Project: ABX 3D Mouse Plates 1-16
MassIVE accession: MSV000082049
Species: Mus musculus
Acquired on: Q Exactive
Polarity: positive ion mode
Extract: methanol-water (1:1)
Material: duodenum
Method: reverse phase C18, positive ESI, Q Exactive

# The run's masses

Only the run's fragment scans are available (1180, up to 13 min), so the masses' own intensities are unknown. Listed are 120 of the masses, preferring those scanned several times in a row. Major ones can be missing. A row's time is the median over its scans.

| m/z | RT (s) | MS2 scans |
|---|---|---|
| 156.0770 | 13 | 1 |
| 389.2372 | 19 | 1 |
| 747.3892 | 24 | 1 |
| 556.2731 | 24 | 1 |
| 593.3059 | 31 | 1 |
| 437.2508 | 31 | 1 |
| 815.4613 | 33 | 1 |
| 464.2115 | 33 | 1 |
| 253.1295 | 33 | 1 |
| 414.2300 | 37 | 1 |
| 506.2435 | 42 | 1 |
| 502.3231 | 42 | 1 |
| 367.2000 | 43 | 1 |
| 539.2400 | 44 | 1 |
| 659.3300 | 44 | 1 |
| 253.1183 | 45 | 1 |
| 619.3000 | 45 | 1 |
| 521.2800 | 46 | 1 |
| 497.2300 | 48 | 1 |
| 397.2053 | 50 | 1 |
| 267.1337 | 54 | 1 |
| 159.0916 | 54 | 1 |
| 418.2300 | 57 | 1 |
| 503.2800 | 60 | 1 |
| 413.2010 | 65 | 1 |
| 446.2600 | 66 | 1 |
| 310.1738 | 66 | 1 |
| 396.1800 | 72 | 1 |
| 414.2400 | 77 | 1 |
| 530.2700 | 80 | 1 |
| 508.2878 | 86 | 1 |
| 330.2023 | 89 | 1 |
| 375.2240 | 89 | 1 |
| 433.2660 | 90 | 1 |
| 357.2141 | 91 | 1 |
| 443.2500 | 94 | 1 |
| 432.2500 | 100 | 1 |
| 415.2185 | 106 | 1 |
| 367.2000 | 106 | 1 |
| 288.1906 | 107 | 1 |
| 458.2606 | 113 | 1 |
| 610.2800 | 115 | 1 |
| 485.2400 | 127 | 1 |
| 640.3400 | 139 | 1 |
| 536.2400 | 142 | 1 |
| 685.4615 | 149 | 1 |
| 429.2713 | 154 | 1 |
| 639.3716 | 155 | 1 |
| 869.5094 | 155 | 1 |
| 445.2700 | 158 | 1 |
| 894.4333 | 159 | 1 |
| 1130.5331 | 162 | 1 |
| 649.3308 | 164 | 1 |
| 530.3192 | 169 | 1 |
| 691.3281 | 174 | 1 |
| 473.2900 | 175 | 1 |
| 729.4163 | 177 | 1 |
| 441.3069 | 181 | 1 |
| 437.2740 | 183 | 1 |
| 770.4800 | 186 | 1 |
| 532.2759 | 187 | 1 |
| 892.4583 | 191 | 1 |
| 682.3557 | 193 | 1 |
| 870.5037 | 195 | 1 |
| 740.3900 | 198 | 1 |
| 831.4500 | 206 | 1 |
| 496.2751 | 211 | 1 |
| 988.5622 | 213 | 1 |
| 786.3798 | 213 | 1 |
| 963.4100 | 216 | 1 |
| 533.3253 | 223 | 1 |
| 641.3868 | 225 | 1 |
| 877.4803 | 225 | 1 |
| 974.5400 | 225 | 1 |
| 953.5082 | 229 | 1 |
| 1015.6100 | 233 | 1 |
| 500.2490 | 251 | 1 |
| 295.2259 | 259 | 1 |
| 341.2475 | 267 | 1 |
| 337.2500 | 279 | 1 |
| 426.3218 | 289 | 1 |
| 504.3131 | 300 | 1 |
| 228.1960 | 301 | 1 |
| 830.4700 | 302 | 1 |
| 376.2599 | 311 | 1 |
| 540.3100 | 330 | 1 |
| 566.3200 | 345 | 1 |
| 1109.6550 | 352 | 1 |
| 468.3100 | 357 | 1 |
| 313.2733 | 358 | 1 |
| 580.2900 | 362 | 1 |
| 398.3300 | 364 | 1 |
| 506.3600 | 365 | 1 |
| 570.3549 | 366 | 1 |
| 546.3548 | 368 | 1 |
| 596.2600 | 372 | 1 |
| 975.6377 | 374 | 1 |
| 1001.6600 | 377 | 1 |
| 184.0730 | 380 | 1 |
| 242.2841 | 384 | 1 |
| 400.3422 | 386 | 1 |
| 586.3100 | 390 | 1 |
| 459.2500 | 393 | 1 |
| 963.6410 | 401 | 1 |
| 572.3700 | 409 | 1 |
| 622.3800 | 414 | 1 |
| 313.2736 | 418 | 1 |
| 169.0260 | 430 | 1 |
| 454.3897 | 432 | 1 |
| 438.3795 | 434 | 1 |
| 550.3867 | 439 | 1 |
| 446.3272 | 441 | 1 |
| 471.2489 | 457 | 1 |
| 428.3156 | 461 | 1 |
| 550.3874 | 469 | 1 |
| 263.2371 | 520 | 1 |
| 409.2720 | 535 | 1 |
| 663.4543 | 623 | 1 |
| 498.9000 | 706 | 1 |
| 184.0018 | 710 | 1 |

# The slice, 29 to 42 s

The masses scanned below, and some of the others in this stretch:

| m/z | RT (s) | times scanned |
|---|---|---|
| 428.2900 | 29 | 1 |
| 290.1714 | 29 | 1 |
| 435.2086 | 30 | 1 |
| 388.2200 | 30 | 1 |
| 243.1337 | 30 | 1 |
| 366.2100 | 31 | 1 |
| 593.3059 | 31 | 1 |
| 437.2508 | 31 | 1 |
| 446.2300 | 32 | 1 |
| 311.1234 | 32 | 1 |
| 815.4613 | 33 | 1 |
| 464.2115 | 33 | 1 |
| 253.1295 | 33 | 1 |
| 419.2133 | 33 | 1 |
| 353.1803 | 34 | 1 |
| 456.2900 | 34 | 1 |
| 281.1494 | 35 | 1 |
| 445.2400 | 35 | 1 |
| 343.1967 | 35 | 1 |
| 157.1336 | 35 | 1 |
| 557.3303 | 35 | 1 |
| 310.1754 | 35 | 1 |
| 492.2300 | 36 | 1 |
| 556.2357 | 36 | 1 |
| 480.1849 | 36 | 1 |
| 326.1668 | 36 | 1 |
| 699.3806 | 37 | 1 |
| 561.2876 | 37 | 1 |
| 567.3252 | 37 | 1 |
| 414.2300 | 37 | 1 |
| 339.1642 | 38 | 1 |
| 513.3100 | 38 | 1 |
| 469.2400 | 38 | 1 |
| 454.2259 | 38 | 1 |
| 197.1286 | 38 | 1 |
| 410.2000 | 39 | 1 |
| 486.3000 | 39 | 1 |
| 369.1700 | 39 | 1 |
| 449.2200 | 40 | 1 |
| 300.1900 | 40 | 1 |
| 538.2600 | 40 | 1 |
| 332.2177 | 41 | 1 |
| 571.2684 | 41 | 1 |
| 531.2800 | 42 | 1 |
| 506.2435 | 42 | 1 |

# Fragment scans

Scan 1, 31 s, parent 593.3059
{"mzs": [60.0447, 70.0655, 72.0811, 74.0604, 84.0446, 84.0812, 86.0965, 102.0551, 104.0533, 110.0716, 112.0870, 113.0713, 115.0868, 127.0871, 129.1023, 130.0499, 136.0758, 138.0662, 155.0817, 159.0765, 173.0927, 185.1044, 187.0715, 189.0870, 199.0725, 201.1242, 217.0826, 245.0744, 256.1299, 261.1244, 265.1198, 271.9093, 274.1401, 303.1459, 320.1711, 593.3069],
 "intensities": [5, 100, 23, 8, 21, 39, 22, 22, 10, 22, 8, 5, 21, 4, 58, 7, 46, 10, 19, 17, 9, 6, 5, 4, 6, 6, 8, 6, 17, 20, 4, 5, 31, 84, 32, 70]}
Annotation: Fragments with one fitting formula: 159.0765 C6H11N2O3+, 155.0817 C7H11N2O2+, 138.0662 C6H8N3O+, 136.0758 C8H10NO+, 130.0499 C5H8NO3+, 115.0868 C5H11N2O+, 113.0713 C5H9N2O+, 112.0870 C5H10N3+, 102.0551 C4H8NO2+, 86.0965 C5H12N+, 84.0812 C5H10N+, 84.0446 C4H6NO+, 74.0604 C3H8NO+, 72.0811 C4H10N+, 70.0655 C4H8N+, 60.0447 C2H6NO+.

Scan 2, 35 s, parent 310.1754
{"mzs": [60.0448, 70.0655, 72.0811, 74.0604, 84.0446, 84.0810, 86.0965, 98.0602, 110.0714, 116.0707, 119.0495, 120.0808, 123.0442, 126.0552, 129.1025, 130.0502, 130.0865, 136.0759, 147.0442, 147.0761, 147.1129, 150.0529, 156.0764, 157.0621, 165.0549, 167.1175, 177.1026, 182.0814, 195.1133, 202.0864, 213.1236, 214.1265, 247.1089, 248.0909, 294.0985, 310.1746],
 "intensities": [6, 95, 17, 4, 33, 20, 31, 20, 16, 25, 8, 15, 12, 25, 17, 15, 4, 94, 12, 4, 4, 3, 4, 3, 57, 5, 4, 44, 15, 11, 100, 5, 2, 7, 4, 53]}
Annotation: Tentative formulas, best first: C15H24N3O4+, score 0.17. Fragments with one fitting formula: 136.0759 C8H10NO+, 130.0502 C5H8NO3+, 126.0552 C6H8NO2+, 123.0442 C7H7O2+, 120.0808 C8H10N+, 116.0707 C5H10NO2+, 110.0714 C5H8N3+, 98.0602 C5H8NO+, 86.0965 C5H12N+, 84.0810 C5H10N+, 84.0446 C4H6NO+, 72.0811 C4H10N+, 70.0655 C4H8N+, 60.0448 C2H6NO+.

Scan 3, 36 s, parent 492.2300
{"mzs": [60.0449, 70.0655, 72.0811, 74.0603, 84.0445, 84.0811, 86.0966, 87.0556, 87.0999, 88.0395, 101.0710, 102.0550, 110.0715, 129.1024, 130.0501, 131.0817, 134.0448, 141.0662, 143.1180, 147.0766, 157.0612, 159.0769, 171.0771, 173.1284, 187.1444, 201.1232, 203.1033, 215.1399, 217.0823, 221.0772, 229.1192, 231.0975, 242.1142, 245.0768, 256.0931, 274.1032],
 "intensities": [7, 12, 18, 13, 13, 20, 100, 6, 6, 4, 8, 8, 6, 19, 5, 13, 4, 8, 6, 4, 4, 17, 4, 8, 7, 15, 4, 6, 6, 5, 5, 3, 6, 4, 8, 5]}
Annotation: Tentative formulas, best first: C19H34N5O10+, score 0.15. Fragments with one fitting formula: 159.0769 C6H11N2O3+, 143.1180 C7H15N2O+, 141.0662 C6H9N2O2+, 131.0817 C5H11N2O2+, 110.0715 C5H8N3+, 102.0550 C4H8NO2+, 101.0710 C4H9N2O+, 87.0556 C3H7N2O+, 86.0966 C5H12N+, 84.0811 C5H10N+, 84.0445 C4H6NO+, 74.0603 C3H8NO+, 72.0811 C4H10N+, 70.0655 C4H8N+, 60.0449 C2H6NO+.

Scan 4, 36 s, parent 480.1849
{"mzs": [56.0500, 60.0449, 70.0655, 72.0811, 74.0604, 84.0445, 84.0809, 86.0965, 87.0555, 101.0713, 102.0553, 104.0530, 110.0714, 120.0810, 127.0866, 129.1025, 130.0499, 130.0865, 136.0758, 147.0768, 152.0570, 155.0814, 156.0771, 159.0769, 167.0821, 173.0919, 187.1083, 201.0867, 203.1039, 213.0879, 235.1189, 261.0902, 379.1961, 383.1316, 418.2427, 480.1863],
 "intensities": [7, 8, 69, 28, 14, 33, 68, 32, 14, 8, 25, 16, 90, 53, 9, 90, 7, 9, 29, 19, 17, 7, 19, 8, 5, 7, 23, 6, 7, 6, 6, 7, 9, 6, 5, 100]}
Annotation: Fragments with one fitting formula: 173.0919 C7H13N2O3+, 159.0769 C6H11N2O3+, 156.0771 C6H10N3O2+, 147.0768 C5H11N2O3+, 136.0758 C8H10NO+, 130.0865 C6H12NO2+, 130.0499 C5H8NO3+, 120.0810 C8H10N+, 110.0714 C5H8N3+, 102.0553 C4H8NO2+, 101.0713 C4H9N2O+, 87.0555 C3H7N2O+, 86.0965 C5H12N+, 84.0809 C5H10N+, 84.0445 C4H6NO+, 74.0604 C3H8NO+, 72.0811 C4H10N+, 70.0655 C4H8N+, 60.0449 C2H6NO+, 56.0500 C3H6N+.

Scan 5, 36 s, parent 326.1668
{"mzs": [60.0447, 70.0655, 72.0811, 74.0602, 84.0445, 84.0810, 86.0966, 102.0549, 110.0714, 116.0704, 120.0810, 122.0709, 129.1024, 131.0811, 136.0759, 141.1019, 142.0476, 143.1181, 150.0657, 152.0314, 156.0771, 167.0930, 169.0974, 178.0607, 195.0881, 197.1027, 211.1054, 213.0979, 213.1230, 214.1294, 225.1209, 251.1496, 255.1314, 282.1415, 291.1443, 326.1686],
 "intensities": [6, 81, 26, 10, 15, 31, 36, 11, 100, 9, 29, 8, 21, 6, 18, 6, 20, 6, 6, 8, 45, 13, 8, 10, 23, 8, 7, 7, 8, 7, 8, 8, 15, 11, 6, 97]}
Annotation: Tentative composition C13H25N3NaO5+. (p = 0.80).
Peak assignments: 60.0447: C2H6NO+ | 70.0655: C4H8N+ | 72.0811: C4H10N+ | 74.0602: C3H8NO+ | 84.0445: C4H6NO+ | 84.0810: C5H10N+ | 86.0966: C5H12N+ | 102.0549: C4H8NO2+ | 110.0714: C5H8N3+ | 116.0704: C5H10NO2+ | 120.0810: C8H10N+ | 122.0709: C6H8N3+ | 131.0811: C5H11N2O2+ | 136.0759: C8H10NO+ | 141.1019: C7H13N2O+ | 142.0476: C4H9NNaO3+ | 143.1181: C7H15N2O+ | 150.0657: C7H8N3O+ | 152.0314: C5H7NNaO3+ | 156.0771: C6H10N3O2+ | 169.0974: C8H13N2O2+ | 178.0607: C8H8N3O2+ | 211.1054: C8H16N2NaO3+ | 213.1230: C10H17N2O3+ | 225.1209: C9H18N2NaO3+ | 255.1314: C10H20N2NaO4+ (loss of C3H5NO) | 282.1415: C11H21N3NaO4+ (loss of C2H4O) | 326.1686: C13H25N3NaO5+ precursor

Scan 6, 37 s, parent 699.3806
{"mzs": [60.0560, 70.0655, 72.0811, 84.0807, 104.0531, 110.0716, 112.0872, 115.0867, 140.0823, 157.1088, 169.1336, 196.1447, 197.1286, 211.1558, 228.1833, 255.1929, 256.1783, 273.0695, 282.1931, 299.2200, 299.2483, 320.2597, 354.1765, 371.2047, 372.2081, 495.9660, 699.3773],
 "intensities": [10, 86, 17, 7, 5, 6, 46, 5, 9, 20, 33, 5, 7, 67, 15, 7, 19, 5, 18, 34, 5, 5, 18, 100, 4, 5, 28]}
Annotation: Fragments with one fitting formula: 115.0867 C5H11N2O+, 112.0872 C5H10N3+, 84.0807 C5H10N+, 72.0811 C4H10N+, 70.0655 C4H8N+.

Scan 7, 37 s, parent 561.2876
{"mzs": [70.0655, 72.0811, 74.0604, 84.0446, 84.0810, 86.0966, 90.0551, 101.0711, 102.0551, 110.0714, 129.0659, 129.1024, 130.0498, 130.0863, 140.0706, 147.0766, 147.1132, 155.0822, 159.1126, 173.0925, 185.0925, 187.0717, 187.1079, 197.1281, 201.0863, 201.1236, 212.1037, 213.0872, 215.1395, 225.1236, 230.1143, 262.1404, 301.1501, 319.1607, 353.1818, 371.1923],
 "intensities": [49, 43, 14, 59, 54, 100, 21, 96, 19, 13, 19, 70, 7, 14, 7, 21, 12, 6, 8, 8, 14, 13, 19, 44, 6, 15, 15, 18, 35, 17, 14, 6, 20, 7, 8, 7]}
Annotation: Ion C23H41N6O10+, likely [M+H]+ of C23H40N6O10; structure open. (p = 0.89).
Peak assignments: 70.0655: C4H8N+ | 72.0811: C4H10N+ | 74.0604: C3H8NO+ | 84.0446: C4H6NO+ | 84.0810: C5H10N+ | 86.0966: C5H12N+ | 90.0551: C3H8NO2+ | 101.0711: C4H9N2O+ | 102.0551: C4H8NO2+ | 110.0714: C5H8N3+ | 129.0659: C5H9N2O2+ | 130.0498: C5H8NO3+ | 130.0863: C6H12NO2+ | 140.0706: C7H10NO2+ | 147.0766: C5H11N2O3+ | 147.1132: C6H15N2O2+ | 155.0822: C7H11N2O2+ | 159.1126: C7H15N2O2+ | 173.0925: C7H13N2O3+ | 185.0925: C8H13N2O3+ | 187.0717: C7H11N2O4+ | 187.1079: C8H15N2O3+ | 197.1281: C10H17N2O2+ | 201.1236: C9H17N2O3+ | 212.1037: C9H14N3O3+ | 213.0872: C9H13N2O4+ | 215.1395: C10H19N2O3+ | 225.1236: C11H17N2O3+ | 230.1143: C9H16N3O4+ | 262.1404: C10H20N3O5+ | 319.1607: C12H23N4O6+

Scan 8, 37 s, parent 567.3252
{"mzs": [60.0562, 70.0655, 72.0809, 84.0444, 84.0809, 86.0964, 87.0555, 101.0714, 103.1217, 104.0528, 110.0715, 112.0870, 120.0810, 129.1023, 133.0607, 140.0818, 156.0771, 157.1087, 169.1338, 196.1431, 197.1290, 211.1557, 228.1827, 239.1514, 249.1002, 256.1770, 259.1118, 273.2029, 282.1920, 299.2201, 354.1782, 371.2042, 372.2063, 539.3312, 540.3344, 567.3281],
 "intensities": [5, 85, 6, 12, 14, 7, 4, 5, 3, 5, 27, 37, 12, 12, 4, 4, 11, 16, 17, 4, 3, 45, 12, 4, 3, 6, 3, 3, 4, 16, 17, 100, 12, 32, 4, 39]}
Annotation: Tentative composition C25H43N8O7+. Another ion of the same compound would help confirm this. (p = 0.82).
Peak assignments: 70.0655: C4H8N+ | 72.0809: C4H10N+ | 84.0444: C4H6NO+ | 84.0809: C5H10N+ | 86.0964: C5H12N+ | 101.0714: C4H9N2O+ | 110.0715: C5H8N3+ | 112.0870: C5H10N3+ | 120.0810: C8H10N+ | 156.0771: C6H10N3O2+ | 157.1087: C6H13N4O+ | 169.1338: C9H17N2O+ | 211.1557: C10H19N4O+ | 228.1827: C10H22N5O+ | 256.1770: C11H22N5O2+ | 299.2201: C13H27N6O2+ | 354.1782: C15H24N5O5+ | 371.2042: C15H27N6O5+ | 539.3312: C24H43N8O6+ (loss of CO) | 567.3281: C25H43N8O7+ precursor

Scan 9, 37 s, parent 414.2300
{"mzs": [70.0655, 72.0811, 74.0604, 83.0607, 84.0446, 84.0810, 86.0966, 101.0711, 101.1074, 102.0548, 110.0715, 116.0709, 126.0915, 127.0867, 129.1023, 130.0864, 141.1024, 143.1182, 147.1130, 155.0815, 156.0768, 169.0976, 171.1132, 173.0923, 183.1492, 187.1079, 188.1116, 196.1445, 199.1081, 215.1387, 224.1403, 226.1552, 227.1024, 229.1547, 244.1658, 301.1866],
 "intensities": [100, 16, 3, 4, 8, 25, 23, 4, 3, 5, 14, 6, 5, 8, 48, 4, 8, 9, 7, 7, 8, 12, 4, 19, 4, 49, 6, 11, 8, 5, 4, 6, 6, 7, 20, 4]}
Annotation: Fragments with one fitting formula: 173.0923 C7H13N2O3+, 169.0976 C8H13N2O2+, 156.0768 C6H10N3O2+, 147.1130 C6H15N2O2+, 143.1182 C7H15N2O+, 141.1024 C7H13N2O+, 127.0867 C6H11N2O+, 126.0915 C7H12NO+, 116.0709 C5H10NO2+, 110.0715 C5H8N3+, 86.0966 C5H12N+, 84.0810 C5H10N+, 84.0446 C4H6NO+, 72.0811 C4H10N+, 70.0655 C4H8N+.

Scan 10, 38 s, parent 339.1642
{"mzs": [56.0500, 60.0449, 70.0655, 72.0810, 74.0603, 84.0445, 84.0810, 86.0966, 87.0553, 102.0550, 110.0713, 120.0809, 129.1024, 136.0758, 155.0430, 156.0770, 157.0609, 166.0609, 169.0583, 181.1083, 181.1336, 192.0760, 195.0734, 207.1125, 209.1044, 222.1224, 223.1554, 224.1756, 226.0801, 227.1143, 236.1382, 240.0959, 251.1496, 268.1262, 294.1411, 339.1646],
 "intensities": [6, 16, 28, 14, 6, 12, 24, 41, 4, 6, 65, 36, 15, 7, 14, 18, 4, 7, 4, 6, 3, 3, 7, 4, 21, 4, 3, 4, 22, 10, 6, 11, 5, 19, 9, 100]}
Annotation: Tentative composition C13H24N4NaO5+. (p = 0.53).
Peak assignments: 56.0500: C3H6N+ | 60.0449: C2H6NO+ | 70.0655: C4H8N+ | 72.0810: C4H10N+ | 74.0603: C3H8NO+ | 84.0445: C4H6NO+ | 84.0810: C5H10N+ | 86.0966: C5H12N+ | 87.0553: C3H7N2O+ | 102.0550: C4H8NO2+ | 110.0713: C5H8N3+ | 120.0809: C8H10N+ | 136.0758: C8H10NO+ | 155.0430: C4H8N2NaO3+ | 156.0770: C6H10N3O2+ | 157.0609: C6H9N2O3+ | 166.0609: C7H8N3O2+ | 169.0583: C5H10N2NaO3+ | 181.1336: C10H17N2O+ | 207.1125: C11H15N2O2+ | 222.1224: C9H17N3NaO2+ | 224.1756: C12H22N3O+ | 226.0801: C7H13N3NaO4+ | 227.1143: C9H15N4O3+ | 236.1382: C10H19N3NaO2+ | 240.0959: C8H15N3NaO4+ (loss of C5H9NO) | 268.1262: C10H19N3NaO4+ (loss of C3H5NO) | 339.1646: C13H24N4NaO5+ precursor

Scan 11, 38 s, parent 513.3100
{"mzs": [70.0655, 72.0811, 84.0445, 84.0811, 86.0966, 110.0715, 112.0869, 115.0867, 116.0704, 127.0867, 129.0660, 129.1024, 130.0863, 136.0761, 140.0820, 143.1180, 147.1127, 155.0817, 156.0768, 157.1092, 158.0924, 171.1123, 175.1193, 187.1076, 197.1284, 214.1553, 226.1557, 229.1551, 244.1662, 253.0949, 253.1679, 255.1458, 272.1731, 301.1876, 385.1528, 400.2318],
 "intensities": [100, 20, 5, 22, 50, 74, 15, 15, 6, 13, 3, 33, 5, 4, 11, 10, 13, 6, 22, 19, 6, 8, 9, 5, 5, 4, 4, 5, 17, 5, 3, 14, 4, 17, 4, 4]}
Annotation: Tentative formulas, best first: C25H45N4O5S+, score 0.16. Fragments with one fitting formula: 158.0924 C6H12N3O2+, 156.0768 C6H10N3O2+, 155.0817 C7H11N2O2+, 147.1127 C6H15N2O2+, 143.1180 C7H15N2O+, 140.0820 C6H10N3O+, 127.0867 C6H11N2O+, 116.0704 C5H10NO2+, 115.0867 C5H11N2O+, 112.0869 C5H10N3+, 110.0715 C5H8N3+, 86.0966 C5H12N+, 84.0811 C5H10N+, 72.0811 C4H10N+, 70.0655 C4H8N+.

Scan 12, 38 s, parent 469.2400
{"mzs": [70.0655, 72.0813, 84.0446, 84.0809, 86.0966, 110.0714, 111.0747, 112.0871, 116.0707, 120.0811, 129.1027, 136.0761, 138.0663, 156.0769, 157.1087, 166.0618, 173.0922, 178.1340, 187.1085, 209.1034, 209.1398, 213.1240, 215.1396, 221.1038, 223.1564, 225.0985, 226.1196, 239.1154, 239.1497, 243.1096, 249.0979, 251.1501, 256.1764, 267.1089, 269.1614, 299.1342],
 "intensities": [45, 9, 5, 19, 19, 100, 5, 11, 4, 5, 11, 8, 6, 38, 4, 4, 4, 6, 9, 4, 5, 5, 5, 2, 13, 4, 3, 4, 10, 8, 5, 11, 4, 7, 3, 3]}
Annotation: Ion C20H33N6O7+, likely [M+H]+ of C20H32N6O7; structure open. A better scan would help confirm this. (p = 0.90).
Peak assignments: 70.0655: C4H8N+ | 72.0813: C4H10N+ | 84.0446: C4H6NO+ | 84.0809: C5H10N+ | 86.0966: C5H12N+ | 110.0714: C5H8N3+ | 112.0871: C5H10N3+ | 116.0707: C5H10NO2+ | 120.0811: C8H10N+ | 136.0761: C8H10NO+ | 138.0663: C6H8N3O+ | 156.0769: C6H10N3O2+ | 166.0618: C7H8N3O2+ | 173.0922: C7H13N2O3+ | 178.1340: C10H16N3+ | 187.1085: C8H15N2O3+ | 209.1034: C9H13N4O2+ | 209.1398: C10H17N4O+ | 213.1240: C10H17N2O3+ | 215.1396: C10H19N2O3+ | 223.1564: C11H19N4O+ | 225.0985: C9H13N4O3+ | 243.1096: C9H15N4O4+ | 256.1764: C11H22N5O2+ | 267.1089: C11H15N4O4+
Possible structures for C20H32N6O7 [M+H]+ (probability): CC(C)CC(NC(=O)C(C)NC(=O)C(CCC(=O)O)NC(=O)C(N)Cc1cnc[nH]1)C(=O)O (in silico), p=0.09 | CCC(C)C(NC(=O)C(C)NC(=O)C(CCC(=O)O)NC(=O)C(N)Cc1cnc[nH]1)C(=O)O (in silico), p=0.06 | something else, p=0.85

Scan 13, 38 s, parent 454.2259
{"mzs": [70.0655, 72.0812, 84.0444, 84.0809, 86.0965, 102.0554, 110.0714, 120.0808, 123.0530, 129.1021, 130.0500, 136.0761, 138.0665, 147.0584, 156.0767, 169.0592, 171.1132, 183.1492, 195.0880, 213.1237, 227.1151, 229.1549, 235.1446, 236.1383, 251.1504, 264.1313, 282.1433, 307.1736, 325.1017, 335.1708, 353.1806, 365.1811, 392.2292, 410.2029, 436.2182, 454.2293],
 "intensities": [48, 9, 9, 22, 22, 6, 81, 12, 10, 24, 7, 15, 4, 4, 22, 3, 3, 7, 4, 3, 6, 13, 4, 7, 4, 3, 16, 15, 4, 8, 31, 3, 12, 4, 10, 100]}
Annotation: Tentative composition C18H33N5NaO7+. (p = 0.63).
Peak assignments: 70.0655: C4H8N+ | 72.0812: C4H10N+ | 84.0444: C4H6NO+ | 84.0809: C5H10N+ | 86.0965: C5H12N+ | 102.0554: C4H8NO2+ | 110.0714: C5H8N3+ | 120.0808: C8H10N+ | 123.0530: C4H8N2NaO+ | 130.0500: C5H8NO3+ | 136.0761: C8H10NO+ | 138.0665: C6H8N3O+ | 156.0767: C6H10N3O2+ | 183.1492: C10H19N2O+ | 195.0880: C8H11N4O2+ | 229.1549: C11H21N2O3+ | 235.1446: C13H19N2O2+ | 282.1433: C11H21N3NaO4+ | 307.1736: C13H24N4NaO3+ | 325.1017: C12H18N2NaO7+ | 353.1806: C14H26N4NaO5+ | 392.2292: C17H31N5NaO4+ (loss of CH2O3) | 436.2182: C18H31N5NaO6+ (loss of H2O) | 454.2293: C18H33N5NaO7+ precursor
Possible structures for C18H33N5O7 [M+Na]+ (probability): CC(C)CC(NC(=O)C(N)CCC(N)=O)C(=O)NC(C)C(=O)NC(C(=O)O)C(C)O (in silico), p=0.09 | CCC(C)C(NC(=O)C(N)CCC(N)=O)C(=O)NC(C)C(=O)NC(C(=O)O)C(C)O (in silico), p=0.04 | something else, p=0.87

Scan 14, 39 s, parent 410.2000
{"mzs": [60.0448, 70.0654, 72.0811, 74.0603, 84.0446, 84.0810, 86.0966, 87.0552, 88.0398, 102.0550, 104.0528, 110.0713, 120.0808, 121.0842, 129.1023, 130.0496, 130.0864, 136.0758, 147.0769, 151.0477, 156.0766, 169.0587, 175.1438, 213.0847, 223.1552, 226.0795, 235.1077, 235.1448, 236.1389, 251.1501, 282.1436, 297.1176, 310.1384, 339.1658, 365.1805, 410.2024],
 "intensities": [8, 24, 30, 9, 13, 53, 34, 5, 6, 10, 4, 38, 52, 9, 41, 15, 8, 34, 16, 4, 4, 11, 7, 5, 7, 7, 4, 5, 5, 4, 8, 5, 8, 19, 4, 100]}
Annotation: Ion C16H29N5NaO6+, likely [M+Na]+ of C16H29N5O6; structure open. A better scan would help confirm this. (p = 0.84).
Peak assignments: 60.0448: C2H6NO+ | 70.0654: C4H8N+ | 72.0811: C4H10N+ | 74.0603: C3H8NO+ | 84.0446: C4H6NO+ | 84.0810: C5H10N+ | 86.0966: C5H12N+ | 87.0552: C3H7N2O+ | 88.0398: C3H6NO2+ | 102.0550: C4H8NO2+ | 110.0713: C5H8N3+ | 120.0808: C8H10N+ | 130.0496: C5H8NO3+ | 130.0864: C6H12NO2+ | 136.0758: C8H10NO+ | 147.0769: C5H11N2O3+ | 151.0477: C5H8N2NaO2+ | 156.0766: C6H10N3O2+ | 169.0587: C5H10N2NaO3+ | 175.1438: C8H19N2O2+ | 213.0847: C7H14N2NaO4+ | 235.1077: C12H15N2O3+ | 235.1448: C13H19N2O2+ | 236.1389: C12H18N3O2+ | 282.1436: C11H21N3NaO4+ | 297.1176: C10H18N4NaO5+ | 310.1384: C12H21N3NaO5+ | 365.1805: C15H26N4NaO5+ (loss of CH3NO) | 410.2024: C16H29N5NaO6+ precursor

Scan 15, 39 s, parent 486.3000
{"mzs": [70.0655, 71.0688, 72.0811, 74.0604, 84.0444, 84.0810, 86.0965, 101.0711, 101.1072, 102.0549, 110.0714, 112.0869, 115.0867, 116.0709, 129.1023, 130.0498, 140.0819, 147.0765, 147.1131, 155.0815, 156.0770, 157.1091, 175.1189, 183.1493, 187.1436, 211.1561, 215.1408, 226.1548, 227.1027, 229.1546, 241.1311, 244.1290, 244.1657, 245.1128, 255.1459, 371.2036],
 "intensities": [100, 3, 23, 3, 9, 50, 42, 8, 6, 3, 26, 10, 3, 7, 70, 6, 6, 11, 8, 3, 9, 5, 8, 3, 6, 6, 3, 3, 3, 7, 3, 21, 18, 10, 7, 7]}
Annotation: Tentative formulas, best first: C24H44N3O5S+, score 0.50. Top candidate: [M+H]+ of C24H43N3O5S. If C24H44N3O5S+: assigned product ions: 371.2036 C23H31O2S+, 245.1128 C10H17N2O5+, 244.1657 C11H22N3O3+, 244.1290 C10H18N3O4+, 229.1546 C11H21N2O3+, 187.1436 C9H19N2O2+, 156.0770 C6H10N3O2+, 147.1131 C6H15N2O2+, 147.0765 C5H11N2O3+, 140.0819 C6H10N3O+, 130.0498 C5H8NO3+, 116.0709 C5H10NO2+, 112.0869 C5H10N3+, 110.0714 C5H8N3+, 101.1072 C5H13N2+, 101.0711 C4H9N2O+, 86.0965 C5H12N+, 84.0810 C5H10N+, 84.0444 C4H6NO+, 72.0811 C4H10N+, 70.0655 C4H8N+.

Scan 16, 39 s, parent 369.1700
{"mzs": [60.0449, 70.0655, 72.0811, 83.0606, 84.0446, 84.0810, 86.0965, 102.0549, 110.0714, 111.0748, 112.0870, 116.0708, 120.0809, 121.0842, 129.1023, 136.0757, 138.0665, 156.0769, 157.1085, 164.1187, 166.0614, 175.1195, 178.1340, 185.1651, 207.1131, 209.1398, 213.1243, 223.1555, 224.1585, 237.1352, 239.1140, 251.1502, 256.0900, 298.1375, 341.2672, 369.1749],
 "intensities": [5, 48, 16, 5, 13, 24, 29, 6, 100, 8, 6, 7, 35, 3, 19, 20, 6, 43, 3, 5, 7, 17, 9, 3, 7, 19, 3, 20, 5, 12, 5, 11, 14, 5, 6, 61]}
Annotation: Fragments with one fitting formula: 156.0769 C6H10N3O2+, 120.0809 C8H10N+, 116.0708 C5H10NO2+, 112.0870 C5H10N3+, 110.0714 C5H8N3+, 102.0549 C4H8NO2+, 86.0965 C5H12N+, 84.0810 C5H10N+, 84.0446 C4H6NO+, 83.0606 C4H7N2+, 72.0811 C4H10N+, 70.0655 C4H8N+, 60.0449 C2H6NO+.

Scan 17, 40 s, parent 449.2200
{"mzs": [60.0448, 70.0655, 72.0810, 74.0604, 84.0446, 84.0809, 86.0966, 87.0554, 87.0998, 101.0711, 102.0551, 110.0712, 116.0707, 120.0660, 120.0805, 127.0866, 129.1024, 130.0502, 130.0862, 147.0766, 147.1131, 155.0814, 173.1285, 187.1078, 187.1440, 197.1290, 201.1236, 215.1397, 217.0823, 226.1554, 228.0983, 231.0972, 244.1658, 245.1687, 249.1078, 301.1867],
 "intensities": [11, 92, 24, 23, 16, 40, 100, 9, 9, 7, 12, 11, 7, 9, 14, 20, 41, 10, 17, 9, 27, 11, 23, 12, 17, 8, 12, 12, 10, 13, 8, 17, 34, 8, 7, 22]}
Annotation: Fragments with one fitting formula: 147.1131 C6H15N2O2+, 147.0766 C5H11N2O3+, 130.0502 C5H8NO3+, 120.0805 C8H10N+, 120.0660 C4H10NO3+, 116.0707 C5H10NO2+, 110.0712 C5H8N3+, 102.0551 C4H8NO2+, 101.0711 C4H9N2O+, 87.0554 C3H7N2O+, 86.0966 C5H12N+, 84.0809 C5H10N+, 84.0446 C4H6NO+, 74.0604 C3H8NO+, 72.0810 C4H10N+, 70.0655 C4H8N+, 60.0448 C2H6NO+.

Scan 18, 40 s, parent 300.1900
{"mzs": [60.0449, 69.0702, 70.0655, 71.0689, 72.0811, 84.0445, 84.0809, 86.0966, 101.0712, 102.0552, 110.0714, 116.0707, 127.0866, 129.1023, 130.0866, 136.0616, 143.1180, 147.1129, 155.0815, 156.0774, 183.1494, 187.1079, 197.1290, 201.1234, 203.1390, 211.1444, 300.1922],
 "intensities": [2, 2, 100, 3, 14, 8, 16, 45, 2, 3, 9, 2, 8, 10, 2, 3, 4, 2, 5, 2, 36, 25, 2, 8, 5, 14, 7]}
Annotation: Ion C14H26N3O4+, likely [M+H]+ of C14H25N3O4; structure open. (p = 0.96).
Peak assignments: 70.0655: C4H8N+ | 72.0811: C4H10N+ | 84.0445: C4H6NO+ | 84.0809: C5H10N+ | 86.0966: C5H12N+ | 110.0714: C5H8N3+ | 127.0866: C6H11N2O+ | 155.0815: C7H11N2O2+ | 183.1494: C10H19N2O+ | 187.1079: C8H15N2O3+ | 201.1234: C9H17N2O3+ (loss of C5H9NO) | 203.1390: C9H19N2O3+ (loss of C5H7NO) | 211.1444: C11H19N2O2+ (loss of C3H7NO2) | 300.1922: C14H26N3O4+ precursor
Possible structures for C14H25N3O4 [M+H]+ (probability): Ile-Pro-Ala, CCC(C)C(N)C(=O)N1CCCC1C(=O)NC(C)C(=O)O, p=0.16 | Leu-Pro-Ala, CC(C)CC(N)C(=O)N1CCCC1C(=O)NC(C)C(=O)O, p=0.11 | something else, p=0.73

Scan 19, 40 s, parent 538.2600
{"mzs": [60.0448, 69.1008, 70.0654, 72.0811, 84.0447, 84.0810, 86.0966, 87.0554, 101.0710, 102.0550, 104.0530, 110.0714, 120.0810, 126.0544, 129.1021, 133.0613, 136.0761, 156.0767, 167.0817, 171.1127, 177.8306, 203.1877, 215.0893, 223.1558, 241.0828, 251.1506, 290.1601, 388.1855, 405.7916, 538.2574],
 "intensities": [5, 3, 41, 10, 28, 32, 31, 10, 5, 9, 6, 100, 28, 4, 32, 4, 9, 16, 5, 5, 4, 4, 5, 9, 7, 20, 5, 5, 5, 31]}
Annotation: Tentative composition C23H36N7O8+. Another ion of the same compound would help confirm this. (p = 0.65).
Peak assignments: 60.0448: C2H6NO+ | 70.0654: C4H8N+ | 72.0811: C4H10N+ | 84.0447: C4H6NO+ | 84.0810: C5H10N+ | 86.0966: C5H12N+ | 87.0554: C3H7N2O+ | 101.0710: C4H9N2O+ | 102.0550: C4H8NO2+ | 110.0714: C5H8N3+ | 120.0810: C8H10N+ | 126.0544: C6H8NO2+ | 136.0761: C8H10NO+ | 156.0767: C6H10N3O2+ | 167.0817: C8H11N2O2+ | 171.1127: C8H15N2O2+ | 203.1877: C9H23N4O+ | 215.0893: C6H11N6O3+ | 223.1558: C11H19N4O+ | 251.1506: C12H19N4O2+ | 538.2574: C23H36N7O8+ precursor

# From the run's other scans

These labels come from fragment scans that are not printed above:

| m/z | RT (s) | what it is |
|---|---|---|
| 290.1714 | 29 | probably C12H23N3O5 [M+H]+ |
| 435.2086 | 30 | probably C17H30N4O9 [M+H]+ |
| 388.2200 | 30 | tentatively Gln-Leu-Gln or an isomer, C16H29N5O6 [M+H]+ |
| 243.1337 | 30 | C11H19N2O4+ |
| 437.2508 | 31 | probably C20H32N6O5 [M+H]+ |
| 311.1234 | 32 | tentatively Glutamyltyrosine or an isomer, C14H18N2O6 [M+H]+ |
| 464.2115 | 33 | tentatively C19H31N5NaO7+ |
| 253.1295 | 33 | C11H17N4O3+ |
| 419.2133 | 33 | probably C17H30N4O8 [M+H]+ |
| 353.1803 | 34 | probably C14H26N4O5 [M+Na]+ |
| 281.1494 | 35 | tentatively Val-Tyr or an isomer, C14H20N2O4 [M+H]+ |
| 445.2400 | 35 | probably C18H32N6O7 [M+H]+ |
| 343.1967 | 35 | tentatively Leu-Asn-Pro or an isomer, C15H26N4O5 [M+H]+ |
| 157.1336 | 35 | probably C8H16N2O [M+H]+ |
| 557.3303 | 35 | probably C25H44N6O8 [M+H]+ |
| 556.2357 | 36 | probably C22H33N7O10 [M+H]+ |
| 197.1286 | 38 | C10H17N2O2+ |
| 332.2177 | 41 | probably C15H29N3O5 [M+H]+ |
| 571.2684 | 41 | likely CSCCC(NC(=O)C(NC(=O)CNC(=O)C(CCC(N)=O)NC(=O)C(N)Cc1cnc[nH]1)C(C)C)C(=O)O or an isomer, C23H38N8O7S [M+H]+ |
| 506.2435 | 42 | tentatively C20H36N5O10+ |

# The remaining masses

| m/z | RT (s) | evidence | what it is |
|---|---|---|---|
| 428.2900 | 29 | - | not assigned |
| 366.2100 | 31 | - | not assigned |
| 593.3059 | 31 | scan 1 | not assigned |
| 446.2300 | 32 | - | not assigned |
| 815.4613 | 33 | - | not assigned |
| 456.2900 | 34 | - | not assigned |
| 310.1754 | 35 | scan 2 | not assigned |
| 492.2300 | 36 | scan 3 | not assigned |
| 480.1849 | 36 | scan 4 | not assigned |
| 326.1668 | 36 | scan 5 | tentatively C13H25N3NaO5+ |
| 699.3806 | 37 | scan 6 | not assigned |
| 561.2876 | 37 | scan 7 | probably C23H40N6O10 [M+H]+ |
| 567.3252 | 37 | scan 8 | tentatively C25H43N8O7+ |
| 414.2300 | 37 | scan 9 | not assigned |
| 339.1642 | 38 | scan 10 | tentatively C13H24N4NaO5+ |
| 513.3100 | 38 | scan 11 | not assigned |
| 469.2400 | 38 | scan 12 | probably C20H32N6O7 [M+H]+ |
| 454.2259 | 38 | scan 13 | tentatively C18H33N5NaO7+ |
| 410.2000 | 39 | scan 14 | probably C16H29N5O6 [M+Na]+ |
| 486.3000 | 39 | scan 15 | not assigned |
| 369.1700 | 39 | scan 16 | not assigned |
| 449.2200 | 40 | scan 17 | not assigned |
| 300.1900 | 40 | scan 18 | probably C14H25N3O4 [M+H]+ |
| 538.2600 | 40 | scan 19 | tentatively C23H36N7O8+ |
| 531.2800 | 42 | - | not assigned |